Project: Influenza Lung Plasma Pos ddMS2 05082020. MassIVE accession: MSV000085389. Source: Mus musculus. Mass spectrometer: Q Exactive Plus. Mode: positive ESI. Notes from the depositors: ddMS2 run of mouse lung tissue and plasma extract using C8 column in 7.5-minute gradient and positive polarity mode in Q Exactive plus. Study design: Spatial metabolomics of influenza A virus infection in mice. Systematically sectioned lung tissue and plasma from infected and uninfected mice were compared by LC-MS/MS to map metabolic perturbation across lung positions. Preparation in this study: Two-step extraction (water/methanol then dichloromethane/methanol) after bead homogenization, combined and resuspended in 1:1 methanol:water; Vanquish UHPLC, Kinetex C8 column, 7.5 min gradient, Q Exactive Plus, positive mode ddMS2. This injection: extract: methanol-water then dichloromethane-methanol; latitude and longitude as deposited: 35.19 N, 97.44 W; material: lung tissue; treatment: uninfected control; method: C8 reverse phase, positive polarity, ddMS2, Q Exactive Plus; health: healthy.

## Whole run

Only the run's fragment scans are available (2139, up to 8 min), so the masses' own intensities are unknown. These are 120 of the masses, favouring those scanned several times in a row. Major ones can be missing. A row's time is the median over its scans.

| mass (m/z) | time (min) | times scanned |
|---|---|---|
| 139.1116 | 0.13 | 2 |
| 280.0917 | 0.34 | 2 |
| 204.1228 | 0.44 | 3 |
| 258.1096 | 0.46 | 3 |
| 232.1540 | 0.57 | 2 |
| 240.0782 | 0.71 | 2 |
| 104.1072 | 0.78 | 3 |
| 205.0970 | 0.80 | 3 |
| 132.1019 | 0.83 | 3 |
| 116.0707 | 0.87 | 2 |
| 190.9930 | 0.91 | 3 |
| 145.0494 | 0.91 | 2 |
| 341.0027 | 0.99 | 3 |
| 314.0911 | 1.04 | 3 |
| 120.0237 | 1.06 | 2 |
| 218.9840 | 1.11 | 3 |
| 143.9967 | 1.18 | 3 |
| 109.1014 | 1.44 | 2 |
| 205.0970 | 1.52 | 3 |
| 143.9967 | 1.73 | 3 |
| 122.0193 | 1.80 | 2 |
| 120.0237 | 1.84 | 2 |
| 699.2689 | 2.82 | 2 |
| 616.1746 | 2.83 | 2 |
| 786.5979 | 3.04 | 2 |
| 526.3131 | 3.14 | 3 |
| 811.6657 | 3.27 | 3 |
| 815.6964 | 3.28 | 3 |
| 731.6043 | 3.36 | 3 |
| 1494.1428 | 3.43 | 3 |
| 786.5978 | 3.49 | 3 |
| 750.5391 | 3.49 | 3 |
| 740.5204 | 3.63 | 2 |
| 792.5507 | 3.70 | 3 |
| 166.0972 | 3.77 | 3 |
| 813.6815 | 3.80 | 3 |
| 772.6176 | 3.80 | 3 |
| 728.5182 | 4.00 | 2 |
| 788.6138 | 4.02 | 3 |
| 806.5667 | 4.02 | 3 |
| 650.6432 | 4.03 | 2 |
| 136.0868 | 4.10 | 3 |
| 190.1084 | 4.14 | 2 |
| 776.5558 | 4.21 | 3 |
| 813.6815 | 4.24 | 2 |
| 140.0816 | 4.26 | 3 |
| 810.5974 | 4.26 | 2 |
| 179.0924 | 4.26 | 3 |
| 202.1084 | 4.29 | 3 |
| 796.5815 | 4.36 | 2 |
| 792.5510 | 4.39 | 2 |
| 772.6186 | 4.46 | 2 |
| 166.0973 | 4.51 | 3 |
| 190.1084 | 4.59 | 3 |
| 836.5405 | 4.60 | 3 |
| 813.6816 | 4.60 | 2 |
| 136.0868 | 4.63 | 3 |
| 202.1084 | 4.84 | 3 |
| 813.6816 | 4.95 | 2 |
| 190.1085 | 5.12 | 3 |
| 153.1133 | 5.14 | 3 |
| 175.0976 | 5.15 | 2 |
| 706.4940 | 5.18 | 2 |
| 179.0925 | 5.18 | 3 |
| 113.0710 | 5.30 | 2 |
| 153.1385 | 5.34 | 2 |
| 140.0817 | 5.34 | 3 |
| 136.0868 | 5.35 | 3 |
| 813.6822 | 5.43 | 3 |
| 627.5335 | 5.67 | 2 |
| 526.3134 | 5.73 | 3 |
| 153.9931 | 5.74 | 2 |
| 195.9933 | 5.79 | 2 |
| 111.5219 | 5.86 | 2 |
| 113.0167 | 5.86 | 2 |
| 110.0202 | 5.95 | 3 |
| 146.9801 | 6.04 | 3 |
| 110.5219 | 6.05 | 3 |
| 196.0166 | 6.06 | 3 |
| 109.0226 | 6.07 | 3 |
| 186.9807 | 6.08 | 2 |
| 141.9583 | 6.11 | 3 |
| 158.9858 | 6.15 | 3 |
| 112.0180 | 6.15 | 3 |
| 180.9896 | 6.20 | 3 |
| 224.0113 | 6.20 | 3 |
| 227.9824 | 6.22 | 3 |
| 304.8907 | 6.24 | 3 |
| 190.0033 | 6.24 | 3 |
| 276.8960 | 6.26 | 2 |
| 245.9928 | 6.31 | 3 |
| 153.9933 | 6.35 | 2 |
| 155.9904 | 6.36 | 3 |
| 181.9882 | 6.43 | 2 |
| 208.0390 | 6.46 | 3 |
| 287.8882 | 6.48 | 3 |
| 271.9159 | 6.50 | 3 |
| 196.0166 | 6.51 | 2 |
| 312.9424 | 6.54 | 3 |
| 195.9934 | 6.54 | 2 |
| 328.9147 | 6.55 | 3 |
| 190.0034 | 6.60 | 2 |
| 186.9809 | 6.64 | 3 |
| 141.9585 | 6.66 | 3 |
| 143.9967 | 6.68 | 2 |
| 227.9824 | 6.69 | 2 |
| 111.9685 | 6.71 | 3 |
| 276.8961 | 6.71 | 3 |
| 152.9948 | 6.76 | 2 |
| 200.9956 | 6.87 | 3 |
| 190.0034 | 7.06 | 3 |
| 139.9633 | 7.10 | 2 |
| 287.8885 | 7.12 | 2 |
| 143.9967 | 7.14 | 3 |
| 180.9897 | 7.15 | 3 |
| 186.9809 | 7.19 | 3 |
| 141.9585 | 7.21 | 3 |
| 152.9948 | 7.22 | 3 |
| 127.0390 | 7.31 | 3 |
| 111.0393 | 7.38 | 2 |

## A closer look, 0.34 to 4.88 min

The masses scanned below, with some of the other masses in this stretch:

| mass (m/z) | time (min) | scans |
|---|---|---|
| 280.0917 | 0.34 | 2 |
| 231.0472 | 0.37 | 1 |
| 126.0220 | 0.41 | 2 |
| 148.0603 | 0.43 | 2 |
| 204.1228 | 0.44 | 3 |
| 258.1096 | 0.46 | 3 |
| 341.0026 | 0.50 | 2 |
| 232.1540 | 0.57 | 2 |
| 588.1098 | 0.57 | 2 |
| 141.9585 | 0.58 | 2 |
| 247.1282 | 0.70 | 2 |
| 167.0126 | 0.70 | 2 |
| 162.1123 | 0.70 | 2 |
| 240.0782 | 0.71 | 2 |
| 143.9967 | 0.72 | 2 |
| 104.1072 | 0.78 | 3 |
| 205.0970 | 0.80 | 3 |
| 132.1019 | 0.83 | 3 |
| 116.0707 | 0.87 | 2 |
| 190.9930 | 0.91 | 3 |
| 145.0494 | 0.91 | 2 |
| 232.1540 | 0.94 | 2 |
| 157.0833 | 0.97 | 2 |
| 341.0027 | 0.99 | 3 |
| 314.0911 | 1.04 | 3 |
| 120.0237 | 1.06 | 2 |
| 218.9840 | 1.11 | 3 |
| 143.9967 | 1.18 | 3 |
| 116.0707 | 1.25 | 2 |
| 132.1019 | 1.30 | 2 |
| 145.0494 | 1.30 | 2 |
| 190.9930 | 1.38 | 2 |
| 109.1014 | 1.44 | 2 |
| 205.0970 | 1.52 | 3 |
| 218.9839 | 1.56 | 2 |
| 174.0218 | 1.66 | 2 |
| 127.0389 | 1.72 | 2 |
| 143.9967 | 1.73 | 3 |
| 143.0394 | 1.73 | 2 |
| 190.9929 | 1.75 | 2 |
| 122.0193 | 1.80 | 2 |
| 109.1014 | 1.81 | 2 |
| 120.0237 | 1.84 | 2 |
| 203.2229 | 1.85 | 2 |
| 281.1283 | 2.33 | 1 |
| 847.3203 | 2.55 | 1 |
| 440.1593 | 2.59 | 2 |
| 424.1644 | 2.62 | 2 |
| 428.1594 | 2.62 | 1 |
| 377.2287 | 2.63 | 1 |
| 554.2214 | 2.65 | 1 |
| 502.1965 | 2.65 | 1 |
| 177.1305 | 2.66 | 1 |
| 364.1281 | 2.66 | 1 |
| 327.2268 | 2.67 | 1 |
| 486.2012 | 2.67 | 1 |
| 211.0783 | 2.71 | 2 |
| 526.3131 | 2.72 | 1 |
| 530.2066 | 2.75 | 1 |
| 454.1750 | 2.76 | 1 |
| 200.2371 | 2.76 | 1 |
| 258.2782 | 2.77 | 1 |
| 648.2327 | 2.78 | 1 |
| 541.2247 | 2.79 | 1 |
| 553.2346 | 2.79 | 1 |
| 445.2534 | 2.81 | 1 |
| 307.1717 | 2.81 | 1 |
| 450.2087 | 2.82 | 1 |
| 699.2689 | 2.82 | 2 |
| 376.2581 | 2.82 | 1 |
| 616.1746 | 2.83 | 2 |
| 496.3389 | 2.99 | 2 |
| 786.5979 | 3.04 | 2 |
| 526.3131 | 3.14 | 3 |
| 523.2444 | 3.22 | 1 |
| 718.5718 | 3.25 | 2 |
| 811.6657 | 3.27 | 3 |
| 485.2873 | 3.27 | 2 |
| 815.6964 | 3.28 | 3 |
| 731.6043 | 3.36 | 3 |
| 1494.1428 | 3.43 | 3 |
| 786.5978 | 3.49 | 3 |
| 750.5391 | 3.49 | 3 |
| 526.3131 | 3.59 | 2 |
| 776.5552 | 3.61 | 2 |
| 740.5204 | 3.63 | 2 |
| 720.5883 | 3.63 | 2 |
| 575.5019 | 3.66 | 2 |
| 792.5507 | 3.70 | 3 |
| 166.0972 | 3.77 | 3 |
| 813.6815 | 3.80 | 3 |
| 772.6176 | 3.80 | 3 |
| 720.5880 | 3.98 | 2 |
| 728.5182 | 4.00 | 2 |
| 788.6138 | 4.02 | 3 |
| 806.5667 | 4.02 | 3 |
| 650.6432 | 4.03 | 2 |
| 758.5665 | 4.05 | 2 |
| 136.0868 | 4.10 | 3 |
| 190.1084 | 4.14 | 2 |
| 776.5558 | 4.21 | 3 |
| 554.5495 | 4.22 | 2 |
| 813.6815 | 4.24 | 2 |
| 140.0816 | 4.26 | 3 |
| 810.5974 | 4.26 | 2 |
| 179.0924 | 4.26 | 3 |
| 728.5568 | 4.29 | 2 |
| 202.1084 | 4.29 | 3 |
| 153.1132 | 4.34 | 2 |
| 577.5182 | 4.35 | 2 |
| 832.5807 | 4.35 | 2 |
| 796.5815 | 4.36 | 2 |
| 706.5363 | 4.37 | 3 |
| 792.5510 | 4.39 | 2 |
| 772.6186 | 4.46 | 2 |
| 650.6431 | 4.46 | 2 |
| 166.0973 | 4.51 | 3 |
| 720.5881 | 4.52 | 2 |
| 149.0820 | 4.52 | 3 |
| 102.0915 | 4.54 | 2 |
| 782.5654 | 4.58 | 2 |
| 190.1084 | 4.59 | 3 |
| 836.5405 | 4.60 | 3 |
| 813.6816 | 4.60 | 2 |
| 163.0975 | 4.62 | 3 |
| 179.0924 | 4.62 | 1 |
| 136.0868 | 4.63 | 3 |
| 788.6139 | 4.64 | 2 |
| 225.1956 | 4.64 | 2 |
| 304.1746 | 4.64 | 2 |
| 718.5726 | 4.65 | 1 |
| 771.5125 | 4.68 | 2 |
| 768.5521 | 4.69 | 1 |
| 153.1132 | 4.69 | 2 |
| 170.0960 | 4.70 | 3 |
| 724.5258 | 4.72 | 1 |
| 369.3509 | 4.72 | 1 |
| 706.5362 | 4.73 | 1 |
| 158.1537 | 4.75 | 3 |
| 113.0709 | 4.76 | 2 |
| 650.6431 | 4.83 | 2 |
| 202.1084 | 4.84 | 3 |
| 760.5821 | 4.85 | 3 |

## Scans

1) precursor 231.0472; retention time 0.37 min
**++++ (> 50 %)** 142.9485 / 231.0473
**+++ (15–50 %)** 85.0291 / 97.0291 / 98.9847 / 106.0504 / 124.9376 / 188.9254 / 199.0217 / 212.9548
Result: Mass differences fit CH4O to 199.0217. Fragments with one fitting formula: 85.0291 C4H5O2+. No confident formula. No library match.

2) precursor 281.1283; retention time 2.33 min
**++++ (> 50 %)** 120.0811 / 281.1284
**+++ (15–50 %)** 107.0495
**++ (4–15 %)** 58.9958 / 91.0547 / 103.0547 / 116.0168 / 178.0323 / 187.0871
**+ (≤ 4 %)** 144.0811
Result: Fragments with one fitting formula: 120.0811 C8H10N+, 107.0495 C7H7O+, 103.0547 C8H7+, 91.0547 C7H7+. Commonly read as 120.0811 (phenylalanine immonium), though other structures fit. Formula candidates: C17H17N2O2+, score 0.26. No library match.

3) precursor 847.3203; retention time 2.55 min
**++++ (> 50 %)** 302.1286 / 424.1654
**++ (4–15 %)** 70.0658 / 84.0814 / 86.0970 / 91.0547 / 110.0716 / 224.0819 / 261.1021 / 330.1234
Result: Possibly a dimer of the ion at 424.1654. Fragments with one fitting formula: 110.0716 C5H8N3+, 91.0547 C7H7+, 86.0970 C5H12N+, 84.0814 C5H10N+, 70.0658 C4H8N+. No confident formula. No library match.

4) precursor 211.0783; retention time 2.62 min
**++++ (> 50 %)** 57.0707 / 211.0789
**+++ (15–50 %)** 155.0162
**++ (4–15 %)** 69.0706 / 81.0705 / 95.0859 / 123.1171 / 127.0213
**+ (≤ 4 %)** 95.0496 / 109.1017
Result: Tentative composition C11H15O2S+.
Peak assignments:
211.0789 = C11H15O2S+ (precursor)
155.0162 = C7H7O2S+ (loss of C4H8)
127.0213 = C6H7OS+ (loss of C5H8O)
123.1171 = C9H15+ (loss of C2O2S)
95.0859 = C7H11+
81.0705 = C6H9+
69.0706 = C5H9+
57.0707 = C4H9+

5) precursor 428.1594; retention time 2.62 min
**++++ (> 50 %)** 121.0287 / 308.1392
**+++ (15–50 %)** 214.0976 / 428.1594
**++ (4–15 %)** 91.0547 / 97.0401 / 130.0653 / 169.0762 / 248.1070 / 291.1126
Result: Likely formula C25H21N3O4 ([M+H]+, ion C25H22N3O4+).
Peak assignments:
428.1594 = C25H22N3O4+ (precursor)
248.1070 = C17H14NO+
214.0976 = C12H12N3O+
169.0762 = C11H9N2+
130.0653 = C9H8N+
121.0287 = C7H5O2+
97.0401 = C4H5N2O+
91.0547 = C7H7+

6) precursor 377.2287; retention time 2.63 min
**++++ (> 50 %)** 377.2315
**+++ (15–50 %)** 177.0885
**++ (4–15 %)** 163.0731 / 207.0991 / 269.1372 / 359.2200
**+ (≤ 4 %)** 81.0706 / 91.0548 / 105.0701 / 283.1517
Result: Tentative composition C20H34NaO5+. This scan alone may not settle the call.
Peak assignments:
377.2315 = C20H34NaO5+ (precursor)
359.2200 = C20H32NaO4+ (loss of H2O)
283.1517 = C13H24NaO5+ (loss of C7H10)
269.1372 = C12H22NaO5+
207.0991 = C10H16NaO3+
177.0885 = C9H14NaO2+
163.0731 = C8H12NaO2+
105.0701 = C8H9+
91.0548 = C7H7+
81.0706 = C6H9+
Structure candidates for C20H34O5 [M+Na]+, most likely first:
dinoprost, CCCCCC(O)C=CC1C(O)CC(O)C1CC=CCCCC(=O)O: 0.08
6-beta-Prostaglandin I1, CCCCCC(O)C=CC1C(O)CC2OC(CCCCC(=O)O)CC21: 0.03
not listed: 0.89

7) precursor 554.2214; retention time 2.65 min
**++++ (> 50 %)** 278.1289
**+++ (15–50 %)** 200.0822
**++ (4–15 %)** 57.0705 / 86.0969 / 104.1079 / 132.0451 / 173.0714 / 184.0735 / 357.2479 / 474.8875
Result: Fragments with one fitting formula: 104.1079 C5H14NO+, 86.0969 C5H12N+, 57.0705 C4H9+. No confident formula. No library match.

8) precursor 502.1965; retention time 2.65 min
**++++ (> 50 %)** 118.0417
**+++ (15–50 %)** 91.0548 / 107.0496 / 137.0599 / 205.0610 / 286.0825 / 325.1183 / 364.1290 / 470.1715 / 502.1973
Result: Tentative composition C28H28N3O6+.
Peak assignments:
502.1973 = C28H28N3O6+ (precursor)
470.1715 = C27H24N3O5+ (loss of CH4O)
325.1183 = C18H17N2O4+
286.0825 = C14H12N3O4+
205.0610 = C10H9N2O3+
137.0599 = C8H9O2+
118.0417 = C8H6O+•
107.0496 = C7H7O+
91.0548 = C7H7+

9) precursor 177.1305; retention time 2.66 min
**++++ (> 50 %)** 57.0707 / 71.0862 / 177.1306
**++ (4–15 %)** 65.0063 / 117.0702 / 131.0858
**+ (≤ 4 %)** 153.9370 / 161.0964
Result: Likely formula C9H20OS ([M+H]+, ion C9H21OS+).
Peak assignments:
177.1306 = C9H21OS+ (precursor)
71.0862 = C5H11+
65.0063 = CH5OS+
57.0707 = C4H9+

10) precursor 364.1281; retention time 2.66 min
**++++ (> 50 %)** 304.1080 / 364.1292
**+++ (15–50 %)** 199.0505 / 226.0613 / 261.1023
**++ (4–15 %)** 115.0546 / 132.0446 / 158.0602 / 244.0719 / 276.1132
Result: Likely formula C20H17N3O4 ([M+H]+, ion C20H18N3O4+). This scan alone may not settle the call.
Peak assignments:
364.1292 = C20H18N3O4+ (precursor)
304.1080 = C18H14N3O2+ (loss of C2H4O2)
276.1132 = C17H14N3O+ (loss of C3H4O3)
261.1023 = C17H13N2O+
244.0719 = C12H10N3O3+
226.0613 = C12H8N3O2+
199.0505 = C11H7N2O2+
158.0602 = C10H8NO+
132.0446 = C8H6NO+
115.0546 = C9H7+

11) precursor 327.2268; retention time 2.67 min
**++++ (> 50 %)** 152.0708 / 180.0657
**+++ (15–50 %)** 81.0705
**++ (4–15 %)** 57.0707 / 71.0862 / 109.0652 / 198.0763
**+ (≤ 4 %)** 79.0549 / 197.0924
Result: Likely formula C17H27NO4 ([M+NH4]+, ion C17H31N2O4+). Much of the strong signal is not assigned to this ion.

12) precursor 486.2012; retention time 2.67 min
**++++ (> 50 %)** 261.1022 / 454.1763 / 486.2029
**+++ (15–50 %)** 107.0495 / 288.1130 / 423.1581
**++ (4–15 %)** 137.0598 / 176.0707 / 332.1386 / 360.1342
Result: Tentative composition C28H28N3O5+.
Peak assignments:
486.2029 = C28H28N3O5+ (precursor)
454.1763 = C27H24N3O4+ (loss of CH4O)
423.1581 = C26H21N3O3+•
360.1342 = C21H18N3O3+
288.1130 = C18H14N3O+
261.1022 = C17H13N2O+
176.0707 = C10H10NO2+
137.0598 = C8H9O2+
107.0495 = C7H7O+
Structure candidates for C28H27N3O5 [M+H]+, most likely first:
COC(c1ccc(O)cc1)C1(OC)N=C2C(Cc3ccccc3)=NC(c3ccc(O)cc3)=CN2C1O (in silico): 0.14
not listed: 0.86

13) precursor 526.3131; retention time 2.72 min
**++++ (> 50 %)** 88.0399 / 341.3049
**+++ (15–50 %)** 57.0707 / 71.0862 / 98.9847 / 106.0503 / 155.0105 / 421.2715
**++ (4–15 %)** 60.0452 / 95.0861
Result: Ion formula C24H49NO9P+; adduct and structure open. Likely class: Glycerophospholipids.
Peak assignments:
421.2715 = C21H42O6P+
155.0105 = C3H8O5P+
106.0503 = C3H8NO3+
98.9847 = H4O4P+
95.0861 = C7H11+
88.0399 = C3H6NO2+
71.0862 = C5H11+
60.0452 = C2H6NO+
57.0707 = C4H9+

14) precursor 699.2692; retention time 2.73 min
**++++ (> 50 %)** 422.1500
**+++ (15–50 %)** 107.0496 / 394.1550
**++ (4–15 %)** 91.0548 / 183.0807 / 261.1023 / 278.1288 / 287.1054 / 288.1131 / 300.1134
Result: Fragments with one fitting formula: 107.0496 C7H7O+, 91.0548 C7H7+. No confident formula. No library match.

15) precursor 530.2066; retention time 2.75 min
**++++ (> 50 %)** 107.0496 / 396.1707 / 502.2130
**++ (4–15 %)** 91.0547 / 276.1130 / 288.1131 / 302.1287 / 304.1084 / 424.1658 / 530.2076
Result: Fragments with one fitting formula: 107.0496 C7H7O+, 91.0547 C7H7+. No confident formula. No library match.

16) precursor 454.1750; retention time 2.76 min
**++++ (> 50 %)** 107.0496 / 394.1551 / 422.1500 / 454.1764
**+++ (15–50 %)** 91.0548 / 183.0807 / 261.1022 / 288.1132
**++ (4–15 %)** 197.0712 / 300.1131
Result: Likely formula C27H23N3O4 ([M+H]+, ion C27H24N3O4+).
Peak assignments:
454.1764 = C27H24N3O4+ (precursor)
422.1500 = C26H20N3O3+ (loss of CH4O)
394.1551 = C25H20N3O2+ (loss of C2H4O2)
300.1131 = C19H14N3O+
288.1132 = C18H14N3O+
261.1022 = C17H13N2O+
197.0712 = C12H9N2O+
183.0807 = C13H11O+
107.0496 = C7H7O+
91.0548 = C7H7+
Structure candidates for C27H23N3O4 [M+H]+, most likely first:
COC1(Cc2ccc(O)cc2)N=C2C(Cc3ccccc3)=NC(c3ccc(O)cc3)=CN2C1=O (in silico): 0.20
not listed: 0.80

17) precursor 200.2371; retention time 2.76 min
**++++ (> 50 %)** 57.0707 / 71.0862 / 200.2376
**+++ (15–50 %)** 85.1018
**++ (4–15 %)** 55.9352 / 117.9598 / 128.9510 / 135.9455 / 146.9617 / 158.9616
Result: Ion formula C13H30N+; adduct and structure open. Likely class: Organonitrogen compounds. This scan alone may not settle the call.
Peak assignments:
200.2376 = C13H30N+ (precursor)
85.1018 = C6H13+
71.0862 = C5H11+
57.0707 = C4H9+

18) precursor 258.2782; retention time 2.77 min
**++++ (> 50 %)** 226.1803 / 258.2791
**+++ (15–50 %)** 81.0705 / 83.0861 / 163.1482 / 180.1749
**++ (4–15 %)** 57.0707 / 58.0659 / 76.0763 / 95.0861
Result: Ion formula C16H36NO+; adduct and structure open. This scan alone may not settle the call.

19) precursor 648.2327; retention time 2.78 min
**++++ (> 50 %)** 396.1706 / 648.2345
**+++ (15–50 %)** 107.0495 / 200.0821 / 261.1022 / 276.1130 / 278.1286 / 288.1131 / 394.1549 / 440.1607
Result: Fragments with one fitting formula: 107.0495 C7H7O+. No confident formula. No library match.

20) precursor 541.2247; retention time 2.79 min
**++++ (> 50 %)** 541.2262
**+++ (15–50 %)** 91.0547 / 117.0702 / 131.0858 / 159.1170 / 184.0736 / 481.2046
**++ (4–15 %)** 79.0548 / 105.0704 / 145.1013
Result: Fragments with one fitting formula: 159.1170 C12H15+, 145.1013 C11H13+, 131.0858 C10H11+, 117.0702 C9H9+, 105.0704 C8H9+, 91.0547 C7H7+, 79.0548 C6H7+. Commonly read as 91.0547 (benzyl or tropylium), though other structures fit. No confident formula. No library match.

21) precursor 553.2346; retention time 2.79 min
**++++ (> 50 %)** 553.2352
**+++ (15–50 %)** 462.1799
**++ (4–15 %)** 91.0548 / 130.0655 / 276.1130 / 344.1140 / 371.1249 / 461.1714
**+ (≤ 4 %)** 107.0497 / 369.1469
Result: Likely formula C34H28N6O2 ([M+H]+, ion C34H29N6O2+).
Peak assignments:
553.2352 = C34H29N6O2+ (precursor)
462.1799 = C27H22N6O2+•
369.1469 = C21H17N6O+
276.1130 = C15H12N6+•
130.0655 = C9H8N+
107.0497 = C7H7O+
91.0548 = C7H7+

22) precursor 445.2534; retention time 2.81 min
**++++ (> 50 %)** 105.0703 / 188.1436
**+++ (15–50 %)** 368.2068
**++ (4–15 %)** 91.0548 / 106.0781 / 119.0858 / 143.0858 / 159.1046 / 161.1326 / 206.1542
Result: Fragments with one fitting formula: 161.1326 C12H17+, 119.0858 C9H11+, 105.0703 C8H9+, 91.0548 C7H7+. Formula candidates: C21H37N2O8+, score 0.40. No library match.

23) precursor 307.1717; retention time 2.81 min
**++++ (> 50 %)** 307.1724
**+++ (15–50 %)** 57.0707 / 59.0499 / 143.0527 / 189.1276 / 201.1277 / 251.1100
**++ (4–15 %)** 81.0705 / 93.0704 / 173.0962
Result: Mass differences fit C4H8 to 251.1100. Formula candidates: C18H27O2S+, score 0.88. Assuming C18H27O2S+: fragment formulas: 251.1100 C14H19O2S+, 201.1277 C14H17O+, 189.1276 C13H17O+, 173.0962 C12H13O+, 143.0527 C7H11OS+, 93.0704 C7H9+, 81.0705 C6H9+, 59.0499 C3H7O+, 57.0707 C4H9+. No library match.

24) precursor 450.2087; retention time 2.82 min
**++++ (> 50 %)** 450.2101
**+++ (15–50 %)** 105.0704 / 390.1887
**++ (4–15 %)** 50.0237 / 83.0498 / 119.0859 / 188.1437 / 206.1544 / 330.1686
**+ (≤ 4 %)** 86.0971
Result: Mass differences fit C2H4O2 to 390.1887. Fragments with one fitting formula: 119.0859 C9H11+, 105.0704 C8H9+, 86.0971 C5H12N+, 83.0498 C5H7O+. No confident formula. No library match.

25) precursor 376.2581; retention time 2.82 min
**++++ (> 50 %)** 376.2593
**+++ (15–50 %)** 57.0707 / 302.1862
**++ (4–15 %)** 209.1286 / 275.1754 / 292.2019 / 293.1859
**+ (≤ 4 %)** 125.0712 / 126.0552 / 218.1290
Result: Likely CC(C)(C)C(=O)Nc1cc(NC(=O)C(C)(C)C)cc(NC(=O)C(C)(C)C)c1 (C21H33N3O3, [M+H]+). Likely class: Benzene and substituted derivatives.
Peak assignments:
376.2593 = C21H34N3O3+ (precursor)
302.1862 = C17H24N3O2+ (loss of C4H10O)
293.1859 = C16H25N2O3+ (loss of C5H9N)
292.2019 = C16H26N3O2+ (*Nc1cc(NC(=O)C(C)(C)C)cc(NC(=O)C(C)(C)C)c1)
275.1754 = C16H23N2O2+ (*c1cc(NC(=O)C(C)(C)C)cc(NC(=O)C(C)(C)C)c1)
218.1290 = C12H16N3O+
209.1286 = C11H17N2O2+
126.0552 = C6H8NO2+
125.0712 = C6H9N2O+
57.0707 = C4H9+ (*C(C)(C)C)
Structure candidates for C21H33N3O3 [M+H]+, most likely first:
CC(C)(C)C(=O)Nc1cc(NC(=O)C(C)(C)C)cc(NC(=O)C(C)(C)C)c1: 0.75
not listed: 0.25

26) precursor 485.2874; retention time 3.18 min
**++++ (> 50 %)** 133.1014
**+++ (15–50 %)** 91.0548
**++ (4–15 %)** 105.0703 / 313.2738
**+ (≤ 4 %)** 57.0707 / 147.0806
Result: C29H40O6, [M+H]+: CCCc1ccc(C2OC(C(O)CO)C3OC(c4ccc(CCC)cc4)OC(CCC)C3O2)cc1 or an isomer (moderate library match). (Benzene and substituted derivatives).
Peak assignments:
147.0806 = C10H11O+
133.1014 = C10H13+
105.0703 = C8H9+
91.0548 = C7H7+

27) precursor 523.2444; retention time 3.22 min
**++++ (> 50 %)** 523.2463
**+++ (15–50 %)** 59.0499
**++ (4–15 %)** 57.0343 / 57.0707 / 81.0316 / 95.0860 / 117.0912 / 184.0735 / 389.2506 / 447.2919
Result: Appears at about the same time as scan 26, and together they fit one molecule, C29H40O6, as [M+H]+ there and [M+K]+ here. From this scan alone: Fragments with one fitting formula: 95.0860 C7H11+, 59.0499 C3H7O+, 57.0707 C4H9+, 57.0343 C3H5O+. No confident formula. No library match.

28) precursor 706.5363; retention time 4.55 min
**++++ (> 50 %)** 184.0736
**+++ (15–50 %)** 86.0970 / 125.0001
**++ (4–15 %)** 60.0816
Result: [M+H]+ of PC 30:0, C38H76NO8P (rule-based lipid annotation).
Peak assignments:
184.0736 = C5H15NO4P+
125.0001 = C2H6O4P+
86.0970 = C5H12N+
60.0816 = C3H10N+

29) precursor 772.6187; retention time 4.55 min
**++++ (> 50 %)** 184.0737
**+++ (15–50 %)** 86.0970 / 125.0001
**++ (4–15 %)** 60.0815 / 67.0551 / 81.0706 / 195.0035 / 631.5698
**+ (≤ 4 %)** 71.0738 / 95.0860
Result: Level 3: PC O-36:2 | C44H86NO7P | [M+H]+. Only the total of carbons and double bonds is known.
Peak assignments:
631.5698 = C41H75O4+
184.0737 = C5H15NO4P+
125.0001 = C2H6O4P+
86.0970 = C5H12N+
81.0706 = C6H9+
67.0551 = C5H7+
60.0815 = C3H10N+

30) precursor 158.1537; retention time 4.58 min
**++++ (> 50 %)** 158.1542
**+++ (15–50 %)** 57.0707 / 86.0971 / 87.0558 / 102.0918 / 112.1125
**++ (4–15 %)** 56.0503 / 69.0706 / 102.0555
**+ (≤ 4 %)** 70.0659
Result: Likely formula C9H19NO ([M+H]+, ion C9H20NO+).
Peak assignments:
158.1542 = C9H20NO+ (precursor)
112.1125 = C7H14N+ (loss of C2H6O)
102.0918 = C5H12NO+ (loss of C4H8)
86.0971 = C5H12N+ (loss of C4H8O)
70.0659 = C4H8N+ (loss of C5H12O)
69.0706 = C5H9+ (loss of C4H11NO)
57.0707 = C4H9+
56.0503 = C3H6N+

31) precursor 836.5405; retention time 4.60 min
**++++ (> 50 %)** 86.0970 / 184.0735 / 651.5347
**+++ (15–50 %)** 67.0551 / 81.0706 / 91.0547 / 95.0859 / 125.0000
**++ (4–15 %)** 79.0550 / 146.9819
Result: Likely formula C46H78NO10P ([M+H]+, ion C46H79NO10P+). Likely class: Glycerophospholipids.
Peak assignments:
184.0735 = C5H15NO4P+
125.0000 = C2H6O4P+
95.0859 = C7H11+
91.0547 = C7H7+
86.0970 = C5H12N+
81.0706 = C6H9+
79.0550 = C6H7+
67.0551 = C5H7+

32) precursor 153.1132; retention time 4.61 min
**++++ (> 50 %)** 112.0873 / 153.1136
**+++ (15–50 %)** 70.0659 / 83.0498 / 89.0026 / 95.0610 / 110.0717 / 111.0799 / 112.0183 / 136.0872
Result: Ion formula C7H13N4+; adduct and structure open.
Peak assignments:
153.1136 = C7H13N4+ (precursor)
136.0872 = C7H10N3+ (loss of NH3)
112.0873 = C5H10N3+ (loss of C2H3N)
110.0717 = C5H8N3+ (loss of C2H5N)
95.0610 = C5H7N2+ (loss of C2H6N2)
70.0659 = C4H8N+ (loss of C3H5N3)

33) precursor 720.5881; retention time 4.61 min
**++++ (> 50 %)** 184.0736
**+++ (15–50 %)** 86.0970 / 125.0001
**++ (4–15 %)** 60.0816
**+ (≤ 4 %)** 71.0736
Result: [M+H]+ of PC O-32:0, C40H82NO7P (rule-based lipid annotation). Sum composition; the individual chains are not resolved.
Peak assignments:
184.0736 = C5H15NO4P+
125.0001 = C2H6O4P+
86.0970 = C5H12N+
60.0816 = C3H10N+

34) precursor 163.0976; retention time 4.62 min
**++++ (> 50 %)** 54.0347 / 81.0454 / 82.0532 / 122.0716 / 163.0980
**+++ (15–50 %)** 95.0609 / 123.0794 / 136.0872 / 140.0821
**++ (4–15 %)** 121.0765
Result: Ion formula C8H11N4+; adduct and structure open.
Peak assignments:
163.0980 = C8H11N4+ (precursor)
136.0872 = C7H10N3+ (loss of HCN)
123.0794 = C6H9N3+•
122.0716 = C6H8N3+ (loss of C2H3N)
121.0765 = C7H9N2+ (loss of CH2N2)
95.0609 = C5H7N2+ (loss of C3H4N2)
81.0454 = C4H5N2+ (loss of C4H6N2)
54.0347 = C3H4N+

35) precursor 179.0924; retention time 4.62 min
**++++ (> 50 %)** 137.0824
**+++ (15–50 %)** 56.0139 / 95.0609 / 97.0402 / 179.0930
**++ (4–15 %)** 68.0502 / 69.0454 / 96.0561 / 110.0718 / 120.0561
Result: Ion formula C8H11N4O+; adduct and structure open. Likely class: Azoles.
Peak assignments:
179.0930 = C8H11N4O+ (precursor)
137.0824 = C6H9N4+ (loss of C2H2O)
120.0561 = C6H6N3+ (loss of C2H5NO)
110.0718 = C5H8N3+ (loss of C3H3NO)
97.0402 = C4H5N2O+ (loss of C4H6N2)
96.0561 = C4H6N3+ (loss of C4H5NO)
95.0609 = C5H7N2+ (loss of C3H4N2O)
69.0454 = C3H5N2+
68.0502 = C4H6N+
56.0139 = C2H2NO+

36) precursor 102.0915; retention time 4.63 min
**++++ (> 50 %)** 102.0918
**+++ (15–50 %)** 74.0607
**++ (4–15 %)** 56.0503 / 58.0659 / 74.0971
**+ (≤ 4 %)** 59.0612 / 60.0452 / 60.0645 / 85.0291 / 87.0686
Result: Ion formula C5H12NO+; adduct and structure open. Likely class: Carboxylic acids and derivatives.
Peak assignments:
102.0918 = C5H12NO+ (precursor)
74.0971 = C4H12N+ (loss of CO)
74.0607 = C3H8NO+ (loss of C2H4)
60.0452 = C2H6NO+ (loss of C3H6)
58.0659 = C3H8N+ (loss of C2H4O)
56.0503 = C3H6N+ (loss of C2H6O)

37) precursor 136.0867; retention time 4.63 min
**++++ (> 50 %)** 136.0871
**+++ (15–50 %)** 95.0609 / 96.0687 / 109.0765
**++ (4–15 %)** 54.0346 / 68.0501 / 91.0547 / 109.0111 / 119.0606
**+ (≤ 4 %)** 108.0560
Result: Ion formula C7H10N3+; adduct and structure open.
Peak assignments:
136.0871 = C7H10N3+ (precursor)
119.0606 = C7H7N2+ (loss of NH3)
109.0765 = C6H9N2+ (loss of HCN)
108.0560 = C5H6N3+ (loss of C2H4)
95.0609 = C5H7N2+ (loss of C2H3N)
68.0501 = C4H6N+ (loss of C3H4N2)
54.0346 = C3H4N+ (loss of C4H6N2)

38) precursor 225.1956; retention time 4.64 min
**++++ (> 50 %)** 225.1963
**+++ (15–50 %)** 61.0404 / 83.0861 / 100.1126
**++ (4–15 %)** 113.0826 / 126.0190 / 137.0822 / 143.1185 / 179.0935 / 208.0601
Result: Dicyclohexylurea, O=C(NC1CCCCC1)NC1CCCCC1; C13H24N2O, [M+H]+. No standard was run. Likely class: Organic carbonic acids and derivatives.
Peak assignments:
225.1963 = C13H25N2O+ (precursor)
143.1185 = C7H15N2O+ (*NC(=O)NC1CCCCC1)
100.1126 = C6H14N+ (*NC1CCCCC1)
83.0861 = C6H11+ (*C1CCCCC1)
Structure candidates for C13H24N2O [M+H]+, most likely first:
Dicyclohexylurea, O=C(NC1CCCCC1)NC1CCCCC1: 0.95
not listed: 0.05

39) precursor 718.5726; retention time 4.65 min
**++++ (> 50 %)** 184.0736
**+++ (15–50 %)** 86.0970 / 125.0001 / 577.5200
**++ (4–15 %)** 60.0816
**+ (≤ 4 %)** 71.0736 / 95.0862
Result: Lipid: PC O-32:1 (C40H80NO7P, [M+H]+).
Peak assignments:
577.5200 = C37H69O4+
184.0736 = C5H15NO4P+
125.0001 = C2H6O4P+
86.0970 = C5H12N+
60.0816 = C3H10N+

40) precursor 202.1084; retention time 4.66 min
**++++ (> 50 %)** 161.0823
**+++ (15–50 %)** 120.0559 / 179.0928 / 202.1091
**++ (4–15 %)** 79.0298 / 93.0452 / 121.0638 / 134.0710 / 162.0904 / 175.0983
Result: Ion formula C10H12N5+; adduct and structure open.
Peak assignments:
202.1091 = C10H12N5+ (precursor)
175.0983 = C9H11N4+ (loss of HCN)
161.0823 = C8H9N4+ (loss of C2H3N)
134.0710 = C7H8N3+ (loss of C3H4N2)
120.0559 = C6H6N3+ (loss of C4H6N2)
93.0452 = C5H5N2+
79.0298 = C4H3N2+

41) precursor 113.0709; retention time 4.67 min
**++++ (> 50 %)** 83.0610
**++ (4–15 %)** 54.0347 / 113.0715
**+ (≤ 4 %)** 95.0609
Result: Ion formula C5H9N2O+; adduct and structure open.
Peak assignments:
113.0715 = C5H9N2O+ (precursor)
83.0610 = C4H7N2+ (loss of CH2O)
54.0347 = C3H4N+ (loss of C2H5NO)

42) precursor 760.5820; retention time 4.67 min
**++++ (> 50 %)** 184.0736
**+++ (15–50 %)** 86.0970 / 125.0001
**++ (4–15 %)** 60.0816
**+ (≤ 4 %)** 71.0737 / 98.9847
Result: Level 3: PC 34:1 | C42H82NO8P | [M+H]+.
Peak assignments:
184.0736 = C5H15NO4P+
125.0001 = C2H6O4P+
86.0970 = C5H12N+
60.0816 = C3H10N+

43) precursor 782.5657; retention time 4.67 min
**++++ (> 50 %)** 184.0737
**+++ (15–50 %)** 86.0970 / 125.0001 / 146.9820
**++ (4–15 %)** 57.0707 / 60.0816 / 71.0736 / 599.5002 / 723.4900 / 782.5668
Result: Ion formula C42H82NNaO8P+; adduct and structure open. Likely class: Glycerophospholipids.
Peak assignments:
782.5668 = C42H82NNaO8P+ (precursor)
146.9820 = C2H5NaO4P+
86.0970 = C5H12N+
60.0816 = C3H10N+
57.0707 = C4H9+

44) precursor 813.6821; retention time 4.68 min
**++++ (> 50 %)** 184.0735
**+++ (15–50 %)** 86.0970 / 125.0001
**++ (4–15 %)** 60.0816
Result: Level 3: SM 42:2;O2 | C47H93N2O6P | [M+H]+. Sum composition; the individual chains are not resolved.
Peak assignments:
184.0735 = C5H15NO4P+
125.0001 = C2H6O4P+
86.0970 = C5H12N+
60.0816 = C3H10N+

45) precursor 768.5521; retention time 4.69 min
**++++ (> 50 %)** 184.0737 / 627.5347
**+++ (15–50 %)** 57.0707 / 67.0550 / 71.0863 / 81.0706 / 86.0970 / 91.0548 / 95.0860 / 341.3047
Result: Ion formula C43H79NO8P+; adduct and structure open. Likely class: Glycerophospholipids.
Peak assignments:
627.5347 = C41H71O4+
184.0737 = C5H15NO4P+
95.0860 = C7H11+
91.0548 = C7H7+
86.0970 = C5H12N+
81.0706 = C6H9+
71.0863 = C5H11+
67.0550 = C5H7+
57.0707 = C4H9+

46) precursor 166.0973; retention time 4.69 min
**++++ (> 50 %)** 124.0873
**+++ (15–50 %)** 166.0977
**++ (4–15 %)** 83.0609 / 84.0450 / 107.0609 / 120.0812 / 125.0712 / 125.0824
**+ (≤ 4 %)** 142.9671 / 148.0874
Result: Likely formula C8H11N3O ([M+H]+, ion C8H12N3O+).
Peak assignments:
166.0977 = C8H12N3O+ (precursor)
125.0712 = C6H9N2O+ (loss of C2H3N)
124.0873 = C6H10N3+ (loss of C2H2O)
107.0609 = C6H7N2+ (loss of C2H5NO)
84.0450 = C4H6NO+ (loss of C4H6N2)
83.0609 = C4H7N2+ (loss of C4H5NO)

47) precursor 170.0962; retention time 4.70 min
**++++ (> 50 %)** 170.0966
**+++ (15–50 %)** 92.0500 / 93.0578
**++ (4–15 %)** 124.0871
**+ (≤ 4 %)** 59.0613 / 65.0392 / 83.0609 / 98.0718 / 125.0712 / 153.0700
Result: Ion formula C12H12N+; adduct and structure open. Likely class: Benzene and substituted derivatives.
Peak assignments:
170.0966 = C12H12N+ (precursor)
153.0700 = C12H9+ (loss of NH3)
93.0578 = C6H7N+•
92.0500 = C6H6N+ (loss of C6H6)
65.0392 = C5H5+

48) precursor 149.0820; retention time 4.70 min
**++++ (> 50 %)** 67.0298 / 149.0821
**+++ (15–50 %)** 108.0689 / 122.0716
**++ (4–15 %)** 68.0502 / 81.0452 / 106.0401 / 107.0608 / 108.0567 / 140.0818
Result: Ion formula C7H9N4+; adduct and structure open.
Peak assignments:
149.0821 = C7H9N4+ (precursor)
122.0716 = C6H8N3+ (loss of HCN)
108.0689 = C6H8N2+•
108.0567 = C5H6N3+ (loss of C2H3N)
107.0608 = C6H7N2+ (loss of CH2N2)
106.0401 = C5H4N3+ (loss of C2H5N)
81.0452 = C4H5N2+ (loss of C3H4N2)
68.0502 = C4H6N+ (loss of C3H3N3)
67.0298 = C3H3N2+ (loss of C4H6N2)

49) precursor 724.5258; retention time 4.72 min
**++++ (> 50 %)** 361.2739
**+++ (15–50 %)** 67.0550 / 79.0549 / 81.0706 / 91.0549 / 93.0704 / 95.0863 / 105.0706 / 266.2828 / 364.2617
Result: Ion formula C41H75NO7P+; adduct and structure open. Likely class: Glycerophospholipids.
Peak assignments:
364.2617 = C18H39NO4P+
361.2739 = C23H37O3+
105.0706 = C8H9+
95.0863 = C7H11+
93.0704 = C7H9+
91.0549 = C7H7+
81.0706 = C6H9+
79.0549 = C6H7+
67.0550 = C5H7+

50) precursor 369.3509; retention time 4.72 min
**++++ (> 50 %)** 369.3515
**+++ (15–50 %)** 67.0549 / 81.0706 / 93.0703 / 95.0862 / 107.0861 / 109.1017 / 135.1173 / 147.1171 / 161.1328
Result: Ion formula C27H45+; adduct and structure open. Likely class: Steroids and steroid derivatives.
Peak assignments:
369.3515 = C27H45+ (precursor)
161.1328 = C12H17+
147.1171 = C11H15+
135.1173 = C10H15+
109.1017 = C8H13+
107.0861 = C8H11+
95.0862 = C7H11+
93.0703 = C7H9+
81.0706 = C6H9+
67.0549 = C5H7+

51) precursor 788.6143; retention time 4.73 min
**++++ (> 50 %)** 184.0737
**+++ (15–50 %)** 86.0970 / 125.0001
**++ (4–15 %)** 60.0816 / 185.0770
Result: phosphatidylcholine; PC 36:1; C44H86NO8P; [M+H]+. Sum composition; the individual chains are not resolved.
Peak assignments:
184.0737 = C5H15NO4P+
125.0001 = C2H6O4P+
86.0970 = C5H12N+
60.0816 = C3H10N+

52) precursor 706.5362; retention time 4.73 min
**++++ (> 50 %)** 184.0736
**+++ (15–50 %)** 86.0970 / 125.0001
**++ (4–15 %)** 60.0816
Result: Fragments are those of a phosphatidylcholine. Mass fits PC 30:0, C38H76NO8P, as [M+H]+.
Peak assignments:
184.0736 = C5H15NO4P+
125.0001 = C2H6O4P+
86.0970 = C5H12N+
60.0816 = C3H10N+

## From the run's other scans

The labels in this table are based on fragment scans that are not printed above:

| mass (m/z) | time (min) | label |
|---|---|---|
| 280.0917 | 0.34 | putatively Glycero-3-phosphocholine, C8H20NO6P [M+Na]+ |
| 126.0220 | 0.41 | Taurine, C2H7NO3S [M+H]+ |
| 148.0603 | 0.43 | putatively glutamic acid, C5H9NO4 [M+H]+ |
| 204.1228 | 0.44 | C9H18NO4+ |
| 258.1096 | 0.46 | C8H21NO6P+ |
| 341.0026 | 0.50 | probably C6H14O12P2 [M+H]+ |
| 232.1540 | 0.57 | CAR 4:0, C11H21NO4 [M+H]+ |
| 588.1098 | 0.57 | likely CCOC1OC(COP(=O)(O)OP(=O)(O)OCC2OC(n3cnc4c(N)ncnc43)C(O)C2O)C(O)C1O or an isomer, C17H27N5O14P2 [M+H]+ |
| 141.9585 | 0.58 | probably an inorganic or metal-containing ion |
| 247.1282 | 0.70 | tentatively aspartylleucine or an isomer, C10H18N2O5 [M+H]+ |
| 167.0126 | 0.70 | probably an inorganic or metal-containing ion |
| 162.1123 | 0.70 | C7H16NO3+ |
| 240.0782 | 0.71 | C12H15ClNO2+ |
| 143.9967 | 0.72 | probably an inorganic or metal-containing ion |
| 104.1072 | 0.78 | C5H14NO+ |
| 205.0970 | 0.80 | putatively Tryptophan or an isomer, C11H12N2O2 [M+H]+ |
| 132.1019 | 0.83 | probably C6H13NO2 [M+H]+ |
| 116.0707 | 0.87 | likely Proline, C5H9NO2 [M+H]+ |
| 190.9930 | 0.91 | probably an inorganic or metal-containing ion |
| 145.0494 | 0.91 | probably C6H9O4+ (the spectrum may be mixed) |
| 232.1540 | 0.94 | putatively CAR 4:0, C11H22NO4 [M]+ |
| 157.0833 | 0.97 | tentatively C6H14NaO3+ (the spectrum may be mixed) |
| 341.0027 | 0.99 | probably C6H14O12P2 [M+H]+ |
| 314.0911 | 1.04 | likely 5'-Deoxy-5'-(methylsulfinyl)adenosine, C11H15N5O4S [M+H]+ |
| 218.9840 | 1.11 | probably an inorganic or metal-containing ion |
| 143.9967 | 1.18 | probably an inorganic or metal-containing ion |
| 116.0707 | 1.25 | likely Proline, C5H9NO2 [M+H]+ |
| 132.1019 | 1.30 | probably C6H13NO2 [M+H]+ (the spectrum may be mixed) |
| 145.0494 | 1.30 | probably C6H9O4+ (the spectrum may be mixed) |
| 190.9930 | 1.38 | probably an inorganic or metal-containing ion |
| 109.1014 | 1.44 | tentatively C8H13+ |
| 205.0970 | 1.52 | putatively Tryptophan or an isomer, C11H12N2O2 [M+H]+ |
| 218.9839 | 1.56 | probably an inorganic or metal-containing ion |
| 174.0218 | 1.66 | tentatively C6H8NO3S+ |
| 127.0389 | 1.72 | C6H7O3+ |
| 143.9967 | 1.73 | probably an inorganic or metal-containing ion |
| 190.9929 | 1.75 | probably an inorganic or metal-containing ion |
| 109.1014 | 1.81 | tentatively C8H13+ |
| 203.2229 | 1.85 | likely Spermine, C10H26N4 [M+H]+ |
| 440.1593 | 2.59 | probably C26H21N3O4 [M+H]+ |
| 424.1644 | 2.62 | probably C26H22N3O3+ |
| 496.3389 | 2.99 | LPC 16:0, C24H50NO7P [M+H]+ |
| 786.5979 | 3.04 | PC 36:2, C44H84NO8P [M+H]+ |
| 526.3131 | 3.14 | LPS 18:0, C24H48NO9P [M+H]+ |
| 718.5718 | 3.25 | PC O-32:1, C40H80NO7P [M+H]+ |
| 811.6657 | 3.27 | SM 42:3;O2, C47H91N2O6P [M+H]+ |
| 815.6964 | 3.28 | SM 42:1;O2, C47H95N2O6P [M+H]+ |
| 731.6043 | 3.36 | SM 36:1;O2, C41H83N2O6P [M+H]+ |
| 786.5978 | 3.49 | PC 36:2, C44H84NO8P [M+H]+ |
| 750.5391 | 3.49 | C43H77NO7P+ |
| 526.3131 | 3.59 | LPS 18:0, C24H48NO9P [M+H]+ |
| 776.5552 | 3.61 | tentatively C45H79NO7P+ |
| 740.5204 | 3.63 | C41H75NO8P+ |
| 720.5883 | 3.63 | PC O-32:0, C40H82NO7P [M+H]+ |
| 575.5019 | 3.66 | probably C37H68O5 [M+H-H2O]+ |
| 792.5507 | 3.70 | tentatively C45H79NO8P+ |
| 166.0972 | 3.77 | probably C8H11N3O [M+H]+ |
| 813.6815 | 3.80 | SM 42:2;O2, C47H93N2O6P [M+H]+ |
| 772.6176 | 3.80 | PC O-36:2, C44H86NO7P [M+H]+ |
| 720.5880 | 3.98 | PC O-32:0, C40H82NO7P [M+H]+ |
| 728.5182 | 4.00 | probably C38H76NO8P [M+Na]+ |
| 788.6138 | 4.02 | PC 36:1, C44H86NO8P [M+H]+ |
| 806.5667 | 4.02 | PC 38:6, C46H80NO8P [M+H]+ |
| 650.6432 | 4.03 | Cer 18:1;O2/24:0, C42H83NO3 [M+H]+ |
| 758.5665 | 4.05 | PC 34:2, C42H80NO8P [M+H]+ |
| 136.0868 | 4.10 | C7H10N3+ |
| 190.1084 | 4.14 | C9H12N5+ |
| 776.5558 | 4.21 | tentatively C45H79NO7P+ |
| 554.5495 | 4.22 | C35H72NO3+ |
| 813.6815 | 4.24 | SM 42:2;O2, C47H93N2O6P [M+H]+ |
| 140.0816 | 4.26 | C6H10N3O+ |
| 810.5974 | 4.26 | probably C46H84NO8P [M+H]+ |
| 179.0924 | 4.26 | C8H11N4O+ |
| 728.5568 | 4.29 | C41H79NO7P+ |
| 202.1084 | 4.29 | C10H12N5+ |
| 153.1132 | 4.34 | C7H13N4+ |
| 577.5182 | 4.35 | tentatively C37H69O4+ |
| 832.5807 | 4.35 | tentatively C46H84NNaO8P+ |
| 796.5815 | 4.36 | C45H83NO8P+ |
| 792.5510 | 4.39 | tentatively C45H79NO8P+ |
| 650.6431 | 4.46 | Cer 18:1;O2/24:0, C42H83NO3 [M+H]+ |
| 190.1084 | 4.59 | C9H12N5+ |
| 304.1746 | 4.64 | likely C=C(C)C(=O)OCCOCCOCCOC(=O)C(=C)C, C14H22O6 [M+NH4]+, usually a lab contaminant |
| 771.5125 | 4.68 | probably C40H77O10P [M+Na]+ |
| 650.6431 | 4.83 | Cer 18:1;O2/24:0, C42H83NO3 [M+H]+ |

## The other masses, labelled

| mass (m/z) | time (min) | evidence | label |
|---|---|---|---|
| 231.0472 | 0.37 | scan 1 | unknown |
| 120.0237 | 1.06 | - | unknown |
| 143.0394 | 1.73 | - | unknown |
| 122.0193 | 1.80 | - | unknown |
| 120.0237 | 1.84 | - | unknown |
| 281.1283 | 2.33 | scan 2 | unknown |
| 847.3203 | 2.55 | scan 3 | unknown |
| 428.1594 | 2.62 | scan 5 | probably C25H21N3O4 [M+H]+ |
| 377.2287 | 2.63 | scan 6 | tentatively C20H34NaO5+ |
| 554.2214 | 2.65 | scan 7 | unknown |
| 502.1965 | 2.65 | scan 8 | tentatively C28H28N3O6+ |
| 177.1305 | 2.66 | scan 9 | probably C9H20OS [M+H]+ |
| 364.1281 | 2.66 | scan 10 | probably C20H17N3O4 [M+H]+ |
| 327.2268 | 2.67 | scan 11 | probably C17H27NO4 [M+NH4]+ (the spectrum may be mixed) |
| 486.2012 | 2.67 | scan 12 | tentatively C28H28N3O5+ |
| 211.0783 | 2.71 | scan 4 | tentatively C11H15O2S+ |
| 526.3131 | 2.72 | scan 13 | C24H49NO9P+ |
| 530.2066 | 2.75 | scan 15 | unknown |
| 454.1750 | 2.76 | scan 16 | probably C27H23N3O4 [M+H]+ |
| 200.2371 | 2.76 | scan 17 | probably C13H30N+ |
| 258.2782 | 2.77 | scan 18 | probably C16H36NO+ |
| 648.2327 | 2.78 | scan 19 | unknown |
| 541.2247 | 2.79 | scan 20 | unknown |
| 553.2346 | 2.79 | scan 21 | probably C34H28N6O2 [M+H]+ |
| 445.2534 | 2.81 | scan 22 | unknown |
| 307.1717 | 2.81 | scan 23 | unknown |
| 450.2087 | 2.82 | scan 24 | unknown |
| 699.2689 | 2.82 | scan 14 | unknown |
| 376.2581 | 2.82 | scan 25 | likely CC(C)(C)C(=O)Nc1cc(NC(=O)C(C)(C)C)cc(NC(=O)C(C)(C)C)c1, C21H33N3O3 [M+H]+, usually a lab contaminant |
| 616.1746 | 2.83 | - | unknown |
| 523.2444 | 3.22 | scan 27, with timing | probably [M+K]+ of the molecule that gives 485.2873 (C29H40O6) |
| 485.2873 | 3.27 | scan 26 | tentatively CCCc1ccc(C2OC(C(O)CO)C3OC(c4ccc(CCC)cc4)OC(CCC)C3O2)cc1 or an isomer, C29H40O6 [M+H]+ |
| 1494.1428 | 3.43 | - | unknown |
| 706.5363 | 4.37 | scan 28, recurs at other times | PC 30:0, C38H76NO8P [M+H]+ (perhaps background, or a peak's tail) |
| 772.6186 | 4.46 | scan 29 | PC O-36:2, C44H86NO7P [M+H]+ |
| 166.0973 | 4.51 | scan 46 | probably C8H11N3O [M+H]+ |
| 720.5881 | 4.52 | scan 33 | PC O-32:0, C40H82NO7P [M+H]+ |
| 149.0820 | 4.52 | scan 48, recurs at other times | C7H9N4+ (perhaps background, or a peak's tail) |
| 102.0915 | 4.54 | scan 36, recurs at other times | C5H12NO+ (perhaps background, or a peak's tail) |
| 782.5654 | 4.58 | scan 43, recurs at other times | C42H82NNaO8P+ (perhaps background, or a peak's tail) |
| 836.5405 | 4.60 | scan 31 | probably C46H78NO10P [M+H]+ |
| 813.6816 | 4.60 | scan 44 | SM 42:2;O2, C47H93N2O6P [M+H]+ |
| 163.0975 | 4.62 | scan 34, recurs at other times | C8H11N4+ (perhaps background, or a peak's tail) |
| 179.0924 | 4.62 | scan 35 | C8H11N4O+ |
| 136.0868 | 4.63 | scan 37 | C7H10N3+ |
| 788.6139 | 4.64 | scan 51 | PC 36:1, C44H86NO8P [M+H]+ |
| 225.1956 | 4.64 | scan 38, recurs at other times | Dicyclohexylurea, C13H24N2O [M+H]+, usually a lab contaminant (perhaps background, or a peak's tail) |
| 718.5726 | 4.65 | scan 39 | PC O-32:1, C40H80NO7P [M+H]+ |
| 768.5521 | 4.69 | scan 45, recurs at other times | C43H79NO8P+ (perhaps background, or a peak's tail) |
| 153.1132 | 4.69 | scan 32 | C7H13N4+ |
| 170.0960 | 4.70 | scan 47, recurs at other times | C12H12N+ (perhaps background, or a peak's tail) |
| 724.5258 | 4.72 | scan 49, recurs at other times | C41H75NO7P+ (perhaps background, or a peak's tail) |
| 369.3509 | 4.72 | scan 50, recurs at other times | C27H45+ (perhaps background, or a peak's tail) |
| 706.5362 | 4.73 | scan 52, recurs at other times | PC 30:0, C38H76NO8P [M+H]+ (perhaps background, or a peak's tail) |
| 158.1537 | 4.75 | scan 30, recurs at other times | probably C9H19NO [M+H]+ (perhaps background, or a peak's tail) |
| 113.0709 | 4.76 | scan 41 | C5H9N2O+ |
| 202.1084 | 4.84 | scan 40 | C10H12N5+ |
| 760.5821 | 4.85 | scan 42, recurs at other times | PC 34:1, C42H82NO8P [M+H]+ (perhaps background, or a peak's tail) |

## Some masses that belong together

- At 3.27 min, 2 masses probably come from one molecule, tentatively CCCc1ccc(C2OC(C(O)CO)C3OC(c4ccc(CCC)cc4)OC(CCC)C3O2)cc1 or an isomer (C29H40O6): 485.2873 [M+H]+ and 523.2444 [M+K]+.